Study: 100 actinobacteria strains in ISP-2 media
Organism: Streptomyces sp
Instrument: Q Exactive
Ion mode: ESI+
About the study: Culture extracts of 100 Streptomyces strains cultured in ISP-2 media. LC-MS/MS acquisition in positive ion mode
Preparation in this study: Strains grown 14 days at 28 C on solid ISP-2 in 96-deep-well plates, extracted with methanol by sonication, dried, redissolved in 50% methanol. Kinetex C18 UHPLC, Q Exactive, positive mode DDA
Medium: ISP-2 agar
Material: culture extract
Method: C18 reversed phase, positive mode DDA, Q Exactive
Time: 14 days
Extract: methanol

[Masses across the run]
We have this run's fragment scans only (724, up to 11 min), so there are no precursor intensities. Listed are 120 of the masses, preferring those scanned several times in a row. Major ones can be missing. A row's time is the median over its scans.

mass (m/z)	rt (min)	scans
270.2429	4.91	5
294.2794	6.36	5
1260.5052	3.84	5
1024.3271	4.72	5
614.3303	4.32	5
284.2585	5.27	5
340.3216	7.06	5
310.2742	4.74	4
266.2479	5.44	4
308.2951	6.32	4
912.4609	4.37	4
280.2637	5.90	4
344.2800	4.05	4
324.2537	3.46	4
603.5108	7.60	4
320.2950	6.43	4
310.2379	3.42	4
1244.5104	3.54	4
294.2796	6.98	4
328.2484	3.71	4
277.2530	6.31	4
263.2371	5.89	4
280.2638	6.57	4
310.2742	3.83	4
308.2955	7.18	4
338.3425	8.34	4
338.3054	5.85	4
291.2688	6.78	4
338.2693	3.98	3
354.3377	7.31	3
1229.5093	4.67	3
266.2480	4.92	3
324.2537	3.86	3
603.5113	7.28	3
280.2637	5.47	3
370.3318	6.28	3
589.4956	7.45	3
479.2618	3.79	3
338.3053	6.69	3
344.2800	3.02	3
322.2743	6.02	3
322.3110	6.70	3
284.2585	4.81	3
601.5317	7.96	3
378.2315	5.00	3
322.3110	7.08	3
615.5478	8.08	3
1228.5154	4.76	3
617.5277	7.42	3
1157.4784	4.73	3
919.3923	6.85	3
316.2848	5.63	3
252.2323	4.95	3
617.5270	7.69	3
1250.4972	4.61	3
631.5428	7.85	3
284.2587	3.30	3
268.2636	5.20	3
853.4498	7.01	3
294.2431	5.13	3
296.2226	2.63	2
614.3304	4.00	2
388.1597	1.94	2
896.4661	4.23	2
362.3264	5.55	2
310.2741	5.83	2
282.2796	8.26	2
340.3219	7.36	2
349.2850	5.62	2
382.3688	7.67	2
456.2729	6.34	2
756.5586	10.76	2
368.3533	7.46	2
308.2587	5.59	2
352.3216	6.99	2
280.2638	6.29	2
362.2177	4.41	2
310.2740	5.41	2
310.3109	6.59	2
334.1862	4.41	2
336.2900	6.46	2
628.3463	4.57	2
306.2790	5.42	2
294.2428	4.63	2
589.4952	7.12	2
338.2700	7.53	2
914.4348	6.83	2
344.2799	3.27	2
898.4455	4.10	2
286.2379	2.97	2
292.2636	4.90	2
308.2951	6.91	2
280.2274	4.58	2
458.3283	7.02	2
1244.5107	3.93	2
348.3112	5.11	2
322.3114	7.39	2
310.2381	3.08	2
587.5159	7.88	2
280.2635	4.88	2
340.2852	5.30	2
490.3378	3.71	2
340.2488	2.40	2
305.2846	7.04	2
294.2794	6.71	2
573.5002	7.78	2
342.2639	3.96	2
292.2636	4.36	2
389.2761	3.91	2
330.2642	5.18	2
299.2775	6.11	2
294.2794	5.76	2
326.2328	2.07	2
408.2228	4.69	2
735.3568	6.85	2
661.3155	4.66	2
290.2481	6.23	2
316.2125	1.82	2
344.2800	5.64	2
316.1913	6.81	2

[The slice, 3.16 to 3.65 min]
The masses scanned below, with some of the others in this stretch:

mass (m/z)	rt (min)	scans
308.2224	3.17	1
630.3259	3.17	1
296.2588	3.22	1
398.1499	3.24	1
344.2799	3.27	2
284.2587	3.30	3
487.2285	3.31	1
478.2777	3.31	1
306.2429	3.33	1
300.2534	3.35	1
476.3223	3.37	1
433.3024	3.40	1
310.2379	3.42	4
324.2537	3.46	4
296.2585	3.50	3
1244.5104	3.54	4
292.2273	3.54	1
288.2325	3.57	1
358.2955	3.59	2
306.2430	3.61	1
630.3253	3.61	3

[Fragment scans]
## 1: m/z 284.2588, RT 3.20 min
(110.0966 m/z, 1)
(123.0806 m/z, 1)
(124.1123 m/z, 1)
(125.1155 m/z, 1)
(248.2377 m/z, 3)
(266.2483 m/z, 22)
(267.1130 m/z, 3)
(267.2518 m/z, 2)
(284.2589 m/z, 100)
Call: Ion C17H34NO2+, likely [M+H]+ of C17H33NO2; structure open. (p = 0.89).
Peak formulas, by exact mass:
248.2377 = C17H30N+ (2 H2O lost)
266.2483 = C17H32NO+ (H2O lost)
284.2589 = C17H34NO2+ (precursor)

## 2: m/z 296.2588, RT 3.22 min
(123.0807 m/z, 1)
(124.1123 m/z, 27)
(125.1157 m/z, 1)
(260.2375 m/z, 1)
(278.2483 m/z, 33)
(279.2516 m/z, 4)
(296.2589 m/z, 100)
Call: Ion C18H34NO2+, likely [M+H]+ of C18H33NO2; structure open. (p = 0.74).
Peak formulas, by exact mass:
124.1123 = C8H14N+
278.2483 = C18H32NO+ (H2O lost)
296.2589 = C18H34NO2+ (precursor)

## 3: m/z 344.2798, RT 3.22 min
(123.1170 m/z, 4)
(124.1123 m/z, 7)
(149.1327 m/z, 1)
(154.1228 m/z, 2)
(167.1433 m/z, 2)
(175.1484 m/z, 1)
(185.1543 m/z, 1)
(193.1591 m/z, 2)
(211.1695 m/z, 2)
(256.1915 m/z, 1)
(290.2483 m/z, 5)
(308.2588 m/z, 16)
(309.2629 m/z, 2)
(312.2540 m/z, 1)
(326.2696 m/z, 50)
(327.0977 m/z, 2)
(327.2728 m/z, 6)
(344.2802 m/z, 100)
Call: Composition C19H38NO4+; not identified further. (p = 1.00).
Peak formulas, by exact mass:
123.1170 = C9H15+
124.1123 = C8H14N+
154.1228 = C9H16NO+
211.1695 = C13H23O2+
290.2483 = C19H32NO+ (3 H2O lost)
308.2588 = C19H34NO2+ (2 H2O lost)
326.2696 = C19H36NO3+ (H2O lost)
344.2802 = C19H38NO4+ (precursor)

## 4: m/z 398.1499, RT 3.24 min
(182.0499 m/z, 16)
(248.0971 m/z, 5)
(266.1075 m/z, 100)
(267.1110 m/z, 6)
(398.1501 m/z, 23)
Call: Likely 2-Methylthioribosyl-trans-zeatin, CSc1nc(NCC=C(C)CO)c2ncn(C3OC(CO)C(O)C3O)c2n1 (C16H23N5O5S, [M+H]+). (p = 0.71).
Peak formulas, by exact mass:
182.0499 = C6H8N5S+
248.0971 = C11H14N5S+
266.1075 = C11H16N5OS+ from *n1cnc2c(NCC=C(C)CO)nc(SC)nc21
398.1501 = C16H24N5O5S+ (precursor)
Candidates for C16H23N5O5S [M+H]+, with the chance of each:
0.71 2-Methylthioribosyl-trans-zeatin, CSc1nc(NCC=C(C)CO)c2ncn(C3OC(CO)C(O)C3O)c2n1
0.29 not listed

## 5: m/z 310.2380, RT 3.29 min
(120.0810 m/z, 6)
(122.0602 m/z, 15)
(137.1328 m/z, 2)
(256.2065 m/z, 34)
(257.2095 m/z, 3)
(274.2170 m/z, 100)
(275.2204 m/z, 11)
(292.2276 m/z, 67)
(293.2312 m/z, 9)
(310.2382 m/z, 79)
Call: Ion C18H32NO3+, likely [M+H]+ of C18H31NO3; structure open. (p = 0.93).
Peak formulas, by exact mass:
120.0810 = C8H10N+
122.0602 = C7H8NO+
256.2065 = C18H26N+ (3 H2O lost)
274.2170 = C18H28NO+ (2 H2O lost)
292.2276 = C18H30NO2+ (H2O lost)
310.2382 = C18H32NO3+ (precursor)

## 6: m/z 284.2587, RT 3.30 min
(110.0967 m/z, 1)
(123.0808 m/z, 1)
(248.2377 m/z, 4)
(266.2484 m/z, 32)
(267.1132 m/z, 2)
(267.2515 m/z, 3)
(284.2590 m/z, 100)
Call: Ion C17H34NO2+, likely [M+H]+ of C17H33NO2; structure open. (p = 0.71).
Peak formulas, by exact mass:
248.2377 = C17H30N+ (2 H2O lost)
266.2484 = C17H32NO+ (H2O lost)
284.2590 = C17H34NO2+ (precursor)

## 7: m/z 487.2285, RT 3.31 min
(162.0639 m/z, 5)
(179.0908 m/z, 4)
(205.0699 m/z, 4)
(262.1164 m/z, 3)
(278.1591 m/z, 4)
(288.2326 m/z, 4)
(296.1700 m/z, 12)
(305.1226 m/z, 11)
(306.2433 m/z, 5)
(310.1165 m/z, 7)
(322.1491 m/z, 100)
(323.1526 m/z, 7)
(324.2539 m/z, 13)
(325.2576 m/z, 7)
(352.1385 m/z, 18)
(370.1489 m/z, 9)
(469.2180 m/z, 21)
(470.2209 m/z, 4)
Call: Precursor loses H2O to 469.2180. Formula candidates: C22H35N2O10+, score 0.71; C20H36N2NaO10+, score 0.12. Top candidate: [M+H]+ of C22H34N2O10. Under C22H35N2O10+: fragment formulas: 469.2180 C22H33N2O9+, 370.1489 C17H24NO8+, 352.1385 C17H22NO7+, 324.2539 C19H34NO3+, 322.1491 C13H24NO8+, 306.2433 C19H32NO2+, 305.1226 C13H21O8+, 296.1700 C12H26NO7+, 288.2326 C19H30NO+, 278.1591 C12H24NO6+, 179.0908 C7H15O5+.

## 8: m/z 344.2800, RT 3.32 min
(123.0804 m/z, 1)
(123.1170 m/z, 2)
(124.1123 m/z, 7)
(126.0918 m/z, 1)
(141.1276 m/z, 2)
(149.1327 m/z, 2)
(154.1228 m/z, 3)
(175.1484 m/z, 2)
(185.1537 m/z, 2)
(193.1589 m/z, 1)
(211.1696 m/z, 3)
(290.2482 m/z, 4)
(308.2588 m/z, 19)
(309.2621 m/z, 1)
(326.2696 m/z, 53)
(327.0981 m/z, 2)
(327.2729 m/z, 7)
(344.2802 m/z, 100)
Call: Composition C19H38NO4+; not identified further. (p = 1.00).
Peak formulas, by exact mass:
124.1123 = C8H14N+
141.1276 = C9H17O+
149.1327 = C11H17+
154.1228 = C9H16NO+
185.1537 = C11H21O2+
211.1696 = C13H23O2+
290.2482 = C19H32NO+ (3 H2O lost)
308.2588 = C19H34NO2+ (2 H2O lost)
326.2696 = C19H36NO3+ (H2O lost)
344.2802 = C19H38NO4+ (precursor)

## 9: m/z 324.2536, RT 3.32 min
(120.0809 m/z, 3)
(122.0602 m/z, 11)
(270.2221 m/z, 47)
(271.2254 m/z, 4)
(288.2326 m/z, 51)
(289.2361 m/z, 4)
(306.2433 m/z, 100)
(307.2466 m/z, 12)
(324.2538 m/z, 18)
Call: Ion C19H34NO3+, likely [M+H]+ of C19H33NO3; structure open. (p = 0.94).
Peak formulas, by exact mass:
122.0602 = C7H8NO+
270.2221 = C19H28N+ (3 H2O lost)
288.2326 = C19H30NO+ (2 H2O lost)
306.2433 = C19H32NO2+ (H2O lost)
324.2538 = C19H34NO3+ (precursor)

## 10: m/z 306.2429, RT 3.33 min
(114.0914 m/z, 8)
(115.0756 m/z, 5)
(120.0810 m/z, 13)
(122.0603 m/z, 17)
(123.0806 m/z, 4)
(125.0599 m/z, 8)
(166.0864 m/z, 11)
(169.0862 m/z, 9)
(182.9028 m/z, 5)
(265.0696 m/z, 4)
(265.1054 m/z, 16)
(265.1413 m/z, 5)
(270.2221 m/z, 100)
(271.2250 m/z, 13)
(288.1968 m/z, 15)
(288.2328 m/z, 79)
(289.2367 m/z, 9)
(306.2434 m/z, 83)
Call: Composition C19H32NO2+; not identified further. (p = 1.00).
Peak formulas, by exact mass:
114.0914 = C6H12NO+
115.0756 = C6H11O2+
120.0810 = C8H10N+
122.0603 = C7H8NO+
123.0806 = C8H11O+
125.0599 = C7H9O2+
166.0864 = C9H12NO2+
270.2221 = C19H28N+ (2 H2O lost)
288.2328 = C19H30NO+ (H2O lost)
306.2434 = C19H32NO2+ (precursor)

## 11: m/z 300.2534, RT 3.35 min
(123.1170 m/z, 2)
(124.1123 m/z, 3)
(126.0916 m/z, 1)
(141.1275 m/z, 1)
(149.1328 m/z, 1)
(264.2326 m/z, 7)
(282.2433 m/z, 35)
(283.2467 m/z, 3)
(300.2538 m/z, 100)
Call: Ion C17H34NO3+, likely [M+H]+ of C17H33NO3; structure open. (p = 0.84).
Peak formulas, by exact mass:
123.1170 = C9H15+
124.1123 = C8H14N+
264.2326 = C17H30NO+ (2 H2O lost)
282.2433 = C17H32NO2+ (H2O lost)
300.2538 = C17H34NO3+ (precursor)

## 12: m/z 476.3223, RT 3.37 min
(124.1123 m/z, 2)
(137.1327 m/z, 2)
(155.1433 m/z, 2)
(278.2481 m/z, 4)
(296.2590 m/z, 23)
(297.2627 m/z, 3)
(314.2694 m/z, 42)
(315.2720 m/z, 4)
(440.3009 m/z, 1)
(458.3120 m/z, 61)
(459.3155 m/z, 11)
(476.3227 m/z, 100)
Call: Ion C24H46NO8+, likely [M+H]+ of C24H45NO8; structure open. (p = 0.95).
Peak formulas, by exact mass:
278.2481 = C18H32NO+
296.2590 = C18H34NO2+
314.2694 = C18H36NO3+
458.3120 = C24H44NO7+ (H2O lost)
476.3227 = C24H46NO8+ (precursor)

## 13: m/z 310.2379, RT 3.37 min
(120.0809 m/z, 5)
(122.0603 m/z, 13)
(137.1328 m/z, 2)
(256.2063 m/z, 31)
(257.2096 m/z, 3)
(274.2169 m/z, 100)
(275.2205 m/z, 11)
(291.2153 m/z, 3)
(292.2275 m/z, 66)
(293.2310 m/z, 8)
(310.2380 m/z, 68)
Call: Ion C18H32NO3+, likely [M+H]+ of C18H31NO3; structure open. (p = 0.93).
Peak formulas, by exact mass:
120.0809 = C8H10N+
122.0603 = C7H8NO+
256.2063 = C18H26N+ (3 H2O lost)
274.2169 = C18H28NO+ (2 H2O lost)
292.2275 = C18H30NO2+ (H2O lost)
310.2380 = C18H32NO3+ (precursor)

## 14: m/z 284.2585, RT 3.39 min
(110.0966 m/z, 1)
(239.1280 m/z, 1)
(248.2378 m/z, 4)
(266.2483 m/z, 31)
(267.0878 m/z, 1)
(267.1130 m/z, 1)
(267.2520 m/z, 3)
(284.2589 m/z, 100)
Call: Ion C17H34NO2+, likely [M+H]+ of C17H33NO2; structure open. (p = 0.90).
Peak formulas, by exact mass:
248.2378 = C17H30N+ (2 H2O lost)
266.2483 = C17H32NO+ (H2O lost)
284.2589 = C17H34NO2+ (precursor)

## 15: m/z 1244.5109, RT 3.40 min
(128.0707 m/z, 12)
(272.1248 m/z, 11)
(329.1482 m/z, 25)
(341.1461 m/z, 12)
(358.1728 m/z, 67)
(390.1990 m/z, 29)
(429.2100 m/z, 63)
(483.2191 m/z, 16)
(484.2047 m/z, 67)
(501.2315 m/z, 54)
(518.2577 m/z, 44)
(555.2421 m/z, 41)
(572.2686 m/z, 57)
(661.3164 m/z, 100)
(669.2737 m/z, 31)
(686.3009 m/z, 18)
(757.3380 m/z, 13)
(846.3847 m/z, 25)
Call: By mass alone: 128.0707 C6H10NO2+.

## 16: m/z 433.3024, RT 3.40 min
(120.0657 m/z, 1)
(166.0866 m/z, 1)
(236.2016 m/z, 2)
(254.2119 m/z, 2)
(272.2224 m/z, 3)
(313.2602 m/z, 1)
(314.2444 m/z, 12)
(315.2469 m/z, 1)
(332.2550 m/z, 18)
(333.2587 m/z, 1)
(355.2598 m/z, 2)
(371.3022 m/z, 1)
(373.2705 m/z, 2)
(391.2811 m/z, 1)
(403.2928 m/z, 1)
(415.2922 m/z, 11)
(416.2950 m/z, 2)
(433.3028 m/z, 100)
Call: Ion C20H41N4O6+, likely [M+H]+ of C20H40N4O6; structure open. (p = 0.93). Class: Carboxylic acids and derivatives.
Peak formulas, by exact mass:
120.0657 = C4H10NO3+
236.2016 = C15H26NO+
254.2119 = C15H28NO2+
272.2224 = C15H30NO3+
313.2602 = C16H33N4O2+
314.2444 = C16H32N3O3+
332.2550 = C16H34N3O4+
355.2598 = C19H35N2O4+ (CH6N2O2 lost)
371.3022 = C19H39N4O3+ (CH2O3 lost)
373.2705 = C19H37N2O5+ (CH4N2O lost)
391.2811 = C19H39N2O6+ (CH2N2 lost)
415.2922 = C20H39N4O5+ (H2O lost)
433.3028 = C20H41N4O6+ (precursor)

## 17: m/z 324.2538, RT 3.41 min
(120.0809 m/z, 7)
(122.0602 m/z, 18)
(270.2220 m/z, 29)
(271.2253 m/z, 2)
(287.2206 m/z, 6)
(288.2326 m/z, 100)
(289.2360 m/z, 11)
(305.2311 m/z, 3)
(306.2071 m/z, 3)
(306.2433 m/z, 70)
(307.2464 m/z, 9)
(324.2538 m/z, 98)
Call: Ion C19H34NO3+, likely [M+H]+ of C19H33NO3; structure open. (p = 0.94).
Peak formulas, by exact mass:
120.0809 = C8H10N+
122.0602 = C7H8NO+
270.2220 = C19H28N+ (3 H2O lost)
288.2326 = C19H30NO+ (2 H2O lost)
306.2433 = C19H32NO2+ (H2O lost)
324.2538 = C19H34NO3+ (precursor)

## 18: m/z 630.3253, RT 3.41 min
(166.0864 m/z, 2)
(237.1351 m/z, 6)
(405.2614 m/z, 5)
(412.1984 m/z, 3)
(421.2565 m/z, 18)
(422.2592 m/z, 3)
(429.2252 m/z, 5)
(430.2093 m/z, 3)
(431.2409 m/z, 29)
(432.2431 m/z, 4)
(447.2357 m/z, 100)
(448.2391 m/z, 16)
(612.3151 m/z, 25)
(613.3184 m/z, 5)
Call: Precursor loses H2O to 612.3151.

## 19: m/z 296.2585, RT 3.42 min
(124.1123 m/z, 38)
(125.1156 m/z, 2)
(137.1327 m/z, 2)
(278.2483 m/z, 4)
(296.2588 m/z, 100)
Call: Composition C18H34NO2+; not identified further. (p = 1.00).
Peak formulas, by exact mass:
124.1123 = C8H14N+
137.1327 = C10H17+
278.2483 = C18H32NO+ (H2O lost)
296.2588 = C18H34NO2+ (precursor)

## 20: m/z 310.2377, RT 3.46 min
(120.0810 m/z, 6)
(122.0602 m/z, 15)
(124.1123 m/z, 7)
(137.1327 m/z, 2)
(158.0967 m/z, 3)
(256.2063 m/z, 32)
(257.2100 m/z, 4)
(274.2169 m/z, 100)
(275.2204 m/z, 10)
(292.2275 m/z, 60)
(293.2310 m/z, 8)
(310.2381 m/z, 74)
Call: Ion C18H32NO3+, likely [M+H]+ of C18H31NO3; structure open. (p = 0.93).
Peak formulas, by exact mass:
120.0810 = C8H10N+
122.0602 = C7H8NO+
124.1123 = C8H14N+
256.2063 = C18H26N+ (3 H2O lost)
274.2169 = C18H28NO+ (2 H2O lost)
292.2275 = C18H30NO2+ (H2O lost)
310.2381 = C18H32NO3+ (precursor)

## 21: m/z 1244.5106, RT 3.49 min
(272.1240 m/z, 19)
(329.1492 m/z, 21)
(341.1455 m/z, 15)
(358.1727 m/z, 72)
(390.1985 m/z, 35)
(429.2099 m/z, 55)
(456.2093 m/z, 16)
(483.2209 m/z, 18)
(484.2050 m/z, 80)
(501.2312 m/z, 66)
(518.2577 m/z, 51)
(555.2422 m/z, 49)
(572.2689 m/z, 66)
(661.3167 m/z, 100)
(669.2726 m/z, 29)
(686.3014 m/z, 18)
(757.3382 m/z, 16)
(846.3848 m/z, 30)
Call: No annotation.

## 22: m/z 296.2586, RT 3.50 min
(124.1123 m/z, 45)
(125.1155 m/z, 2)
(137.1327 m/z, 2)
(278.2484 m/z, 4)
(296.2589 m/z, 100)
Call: Composition C18H34NO2+; not identified further. (p = 1.00).
Peak formulas, by exact mass:
124.1123 = C8H14N+
137.1327 = C10H17+
278.2484 = C18H32NO+ (H2O lost)
296.2589 = C18H34NO2+ (precursor)

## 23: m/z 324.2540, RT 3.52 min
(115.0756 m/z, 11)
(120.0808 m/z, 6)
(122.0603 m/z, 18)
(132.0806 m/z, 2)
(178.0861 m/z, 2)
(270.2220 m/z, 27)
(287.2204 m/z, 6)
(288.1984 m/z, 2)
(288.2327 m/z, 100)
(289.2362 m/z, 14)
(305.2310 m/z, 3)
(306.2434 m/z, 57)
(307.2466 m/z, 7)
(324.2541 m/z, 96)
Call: Ion C19H34NO3+, likely [M+H]+ of C19H33NO3; structure open. (p = 0.93).
Peak formulas, by exact mass:
115.0756 = C6H11O2+
120.0808 = C8H10N+
122.0603 = C7H8NO+
270.2220 = C19H28N+ (3 H2O lost)
288.2327 = C19H30NO+ (2 H2O lost)
306.2434 = C19H32NO2+ (H2O lost)
324.2541 = C19H34NO3+ (precursor)

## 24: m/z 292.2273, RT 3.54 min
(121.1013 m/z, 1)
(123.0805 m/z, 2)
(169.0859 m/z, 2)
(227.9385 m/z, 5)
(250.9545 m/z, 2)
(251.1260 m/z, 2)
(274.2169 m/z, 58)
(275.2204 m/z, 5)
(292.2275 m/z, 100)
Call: Composition C18H30NO2+; not identified further. Another ion of the same compound would help confirm this. (p = 0.97).
Peak formulas, by exact mass:
274.2169 = C18H28NO+ (H2O lost)
292.2275 = C18H30NO2+ (precursor)

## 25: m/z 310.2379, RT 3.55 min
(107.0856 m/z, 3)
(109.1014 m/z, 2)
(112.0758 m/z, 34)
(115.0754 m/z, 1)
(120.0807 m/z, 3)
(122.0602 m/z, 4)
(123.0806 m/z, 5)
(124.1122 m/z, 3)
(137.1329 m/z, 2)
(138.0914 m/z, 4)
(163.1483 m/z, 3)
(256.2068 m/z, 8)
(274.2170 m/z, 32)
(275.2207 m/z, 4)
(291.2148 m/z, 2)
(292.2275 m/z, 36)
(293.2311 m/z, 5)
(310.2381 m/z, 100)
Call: Composition C18H32NO3+; not identified further. (p = 0.99).
Peak formulas, by exact mass:
107.0856 = C8H11+
109.1014 = C8H13+
112.0758 = C6H10NO+
115.0754 = C6H11O2+
120.0807 = C8H10N+
122.0602 = C7H8NO+
123.0806 = C8H11O+
124.1122 = C8H14N+
137.1329 = C10H17+
138.0914 = C8H12NO+
163.1483 = C12H19+
256.2068 = C18H26N+ (3 H2O lost)
274.2170 = C18H28NO+ (2 H2O lost)
292.2275 = C18H30NO2+ (H2O lost)
310.2381 = C18H32NO3+ (precursor)

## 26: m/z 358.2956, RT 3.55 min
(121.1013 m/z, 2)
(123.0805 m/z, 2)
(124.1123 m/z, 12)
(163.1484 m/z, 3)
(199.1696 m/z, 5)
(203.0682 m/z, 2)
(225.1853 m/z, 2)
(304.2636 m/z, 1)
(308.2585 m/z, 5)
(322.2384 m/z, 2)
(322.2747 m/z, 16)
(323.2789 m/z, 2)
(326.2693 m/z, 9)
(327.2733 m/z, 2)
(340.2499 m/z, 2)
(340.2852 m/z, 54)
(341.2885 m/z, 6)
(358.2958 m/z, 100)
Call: Composition C20H40NO4+; not identified further. (p = 1.00).
Peak formulas, by exact mass:
123.0805 = C8H11O+
124.1123 = C8H14N+
163.1484 = C12H19+
199.1696 = C12H23O2+
308.2585 = C19H34NO2+
322.2747 = C20H36NO2+ (2 H2O lost)
326.2693 = C19H36NO3+ (CH4O lost)
340.2852 = C20H38NO3+ (H2O lost)
358.2958 = C20H40NO4+ (precursor)

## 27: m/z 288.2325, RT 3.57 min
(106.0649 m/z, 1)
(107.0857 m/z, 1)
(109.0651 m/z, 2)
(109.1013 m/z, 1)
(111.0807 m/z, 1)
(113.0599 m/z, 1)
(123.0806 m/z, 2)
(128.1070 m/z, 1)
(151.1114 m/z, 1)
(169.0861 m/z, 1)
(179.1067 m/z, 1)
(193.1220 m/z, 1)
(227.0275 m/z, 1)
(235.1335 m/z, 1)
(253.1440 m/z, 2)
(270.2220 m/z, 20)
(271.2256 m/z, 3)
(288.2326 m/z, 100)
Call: Ion C19H30NO+, likely [M+H]+ of C19H29NO; structure open. (p = 0.73).
Peak formulas, by exact mass:
106.0649 = C7H8N+
107.0857 = C8H11+
109.0651 = C7H9O+
109.1013 = C8H13+
111.0807 = C7H11O+
123.0806 = C8H11O+
128.1070 = C7H14NO+
151.1114 = C10H15O+
270.2220 = C19H28N+ (H2O lost)
288.2326 = C19H30NO+ (precursor)
Candidates for C19H29NO [M+H]+, with the chance of each:
0.13 1,1-dicyclohexyl-2-pyridin-2-ylethanol, OC(Cc1ccccn1)(C1CCCCC1)C1CCCCC1
0.04 CC12CCC3C4CCC(O)CC4CCC3C1CCC2C#N
0.83 not listed

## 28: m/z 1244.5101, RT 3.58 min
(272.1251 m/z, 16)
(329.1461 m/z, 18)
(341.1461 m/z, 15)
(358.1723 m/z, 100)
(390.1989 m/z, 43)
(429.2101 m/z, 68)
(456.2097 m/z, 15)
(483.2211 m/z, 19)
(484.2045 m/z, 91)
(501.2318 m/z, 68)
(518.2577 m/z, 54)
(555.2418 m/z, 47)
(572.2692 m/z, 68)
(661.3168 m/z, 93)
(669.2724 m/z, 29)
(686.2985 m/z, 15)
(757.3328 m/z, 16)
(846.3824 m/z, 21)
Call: Unassigned.

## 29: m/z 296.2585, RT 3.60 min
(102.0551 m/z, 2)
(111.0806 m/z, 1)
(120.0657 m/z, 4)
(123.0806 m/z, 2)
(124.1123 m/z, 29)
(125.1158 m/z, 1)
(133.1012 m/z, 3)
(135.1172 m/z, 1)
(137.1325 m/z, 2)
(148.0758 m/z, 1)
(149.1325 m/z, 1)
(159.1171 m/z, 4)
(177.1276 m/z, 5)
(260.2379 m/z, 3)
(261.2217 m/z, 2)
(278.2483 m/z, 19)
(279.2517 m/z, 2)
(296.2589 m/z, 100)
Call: Composition C18H34NO2+; not identified further. (p = 1.00).
Peak formulas, by exact mass:
102.0551 = C4H8NO2+
123.0806 = C8H11O+
124.1123 = C8H14N+
133.1012 = C10H13+
135.1172 = C10H15+
137.1325 = C10H17+
149.1325 = C11H17+
159.1171 = C12H15+
260.2379 = C18H30N+ (2 H2O lost)
261.2217 = C18H29O+ (H2O + NH3 lost)
278.2483 = C18H32NO+ (H2O lost)
296.2589 = C18H34NO2+ (precursor)

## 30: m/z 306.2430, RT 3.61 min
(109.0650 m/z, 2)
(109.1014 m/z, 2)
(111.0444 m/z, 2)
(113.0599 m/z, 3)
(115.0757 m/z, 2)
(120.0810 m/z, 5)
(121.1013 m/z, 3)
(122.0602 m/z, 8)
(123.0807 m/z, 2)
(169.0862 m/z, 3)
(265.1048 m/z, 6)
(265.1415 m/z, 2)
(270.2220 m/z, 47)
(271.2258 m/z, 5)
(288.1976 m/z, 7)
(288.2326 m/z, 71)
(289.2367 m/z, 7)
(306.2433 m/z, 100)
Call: Composition C19H32NO2+; not identified further. (p = 1.00).
Peak formulas, by exact mass:
120.0810 = C8H10N+
121.1013 = C9H13+
122.0602 = C7H8NO+
270.2220 = C19H28N+ (2 H2O lost)
288.2326 = C19H30NO+ (H2O lost)
306.2433 = C19H32NO2+ (precursor)

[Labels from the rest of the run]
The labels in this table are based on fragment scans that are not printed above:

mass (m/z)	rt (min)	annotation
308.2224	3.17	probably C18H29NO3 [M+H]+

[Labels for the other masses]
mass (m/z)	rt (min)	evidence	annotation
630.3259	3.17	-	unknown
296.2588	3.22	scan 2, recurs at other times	probably C18H33NO2 [M+H]+ (perhaps background, or a peak's tail)
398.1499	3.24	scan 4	likely 2-Methylthioribosyl-trans-zeatin, C16H23N5O5S [M+H]+
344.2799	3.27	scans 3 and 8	C19H38NO4+
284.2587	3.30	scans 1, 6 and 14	probably C17H33NO2 [M+H]+
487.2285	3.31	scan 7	unknown
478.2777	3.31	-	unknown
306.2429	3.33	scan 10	C19H32NO2+
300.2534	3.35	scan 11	probably C17H33NO3 [M+H]+
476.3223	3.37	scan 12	probably C24H45NO8 [M+H]+
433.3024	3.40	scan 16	probably C20H40N4O6 [M+H]+
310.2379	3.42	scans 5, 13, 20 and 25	probably C18H31NO3 [M+H]+
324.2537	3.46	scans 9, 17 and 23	probably C19H33NO3 [M+H]+
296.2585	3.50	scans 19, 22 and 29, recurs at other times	C18H34NO2+ (perhaps background, or a peak's tail)
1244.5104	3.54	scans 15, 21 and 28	unknown
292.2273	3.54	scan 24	probably C18H30NO2+
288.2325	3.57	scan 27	probably C19H29NO [M+H]+
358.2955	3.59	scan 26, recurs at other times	C20H40NO4+ (perhaps background, or a peak's tail)
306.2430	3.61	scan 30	C19H32NO2+
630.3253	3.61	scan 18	unknown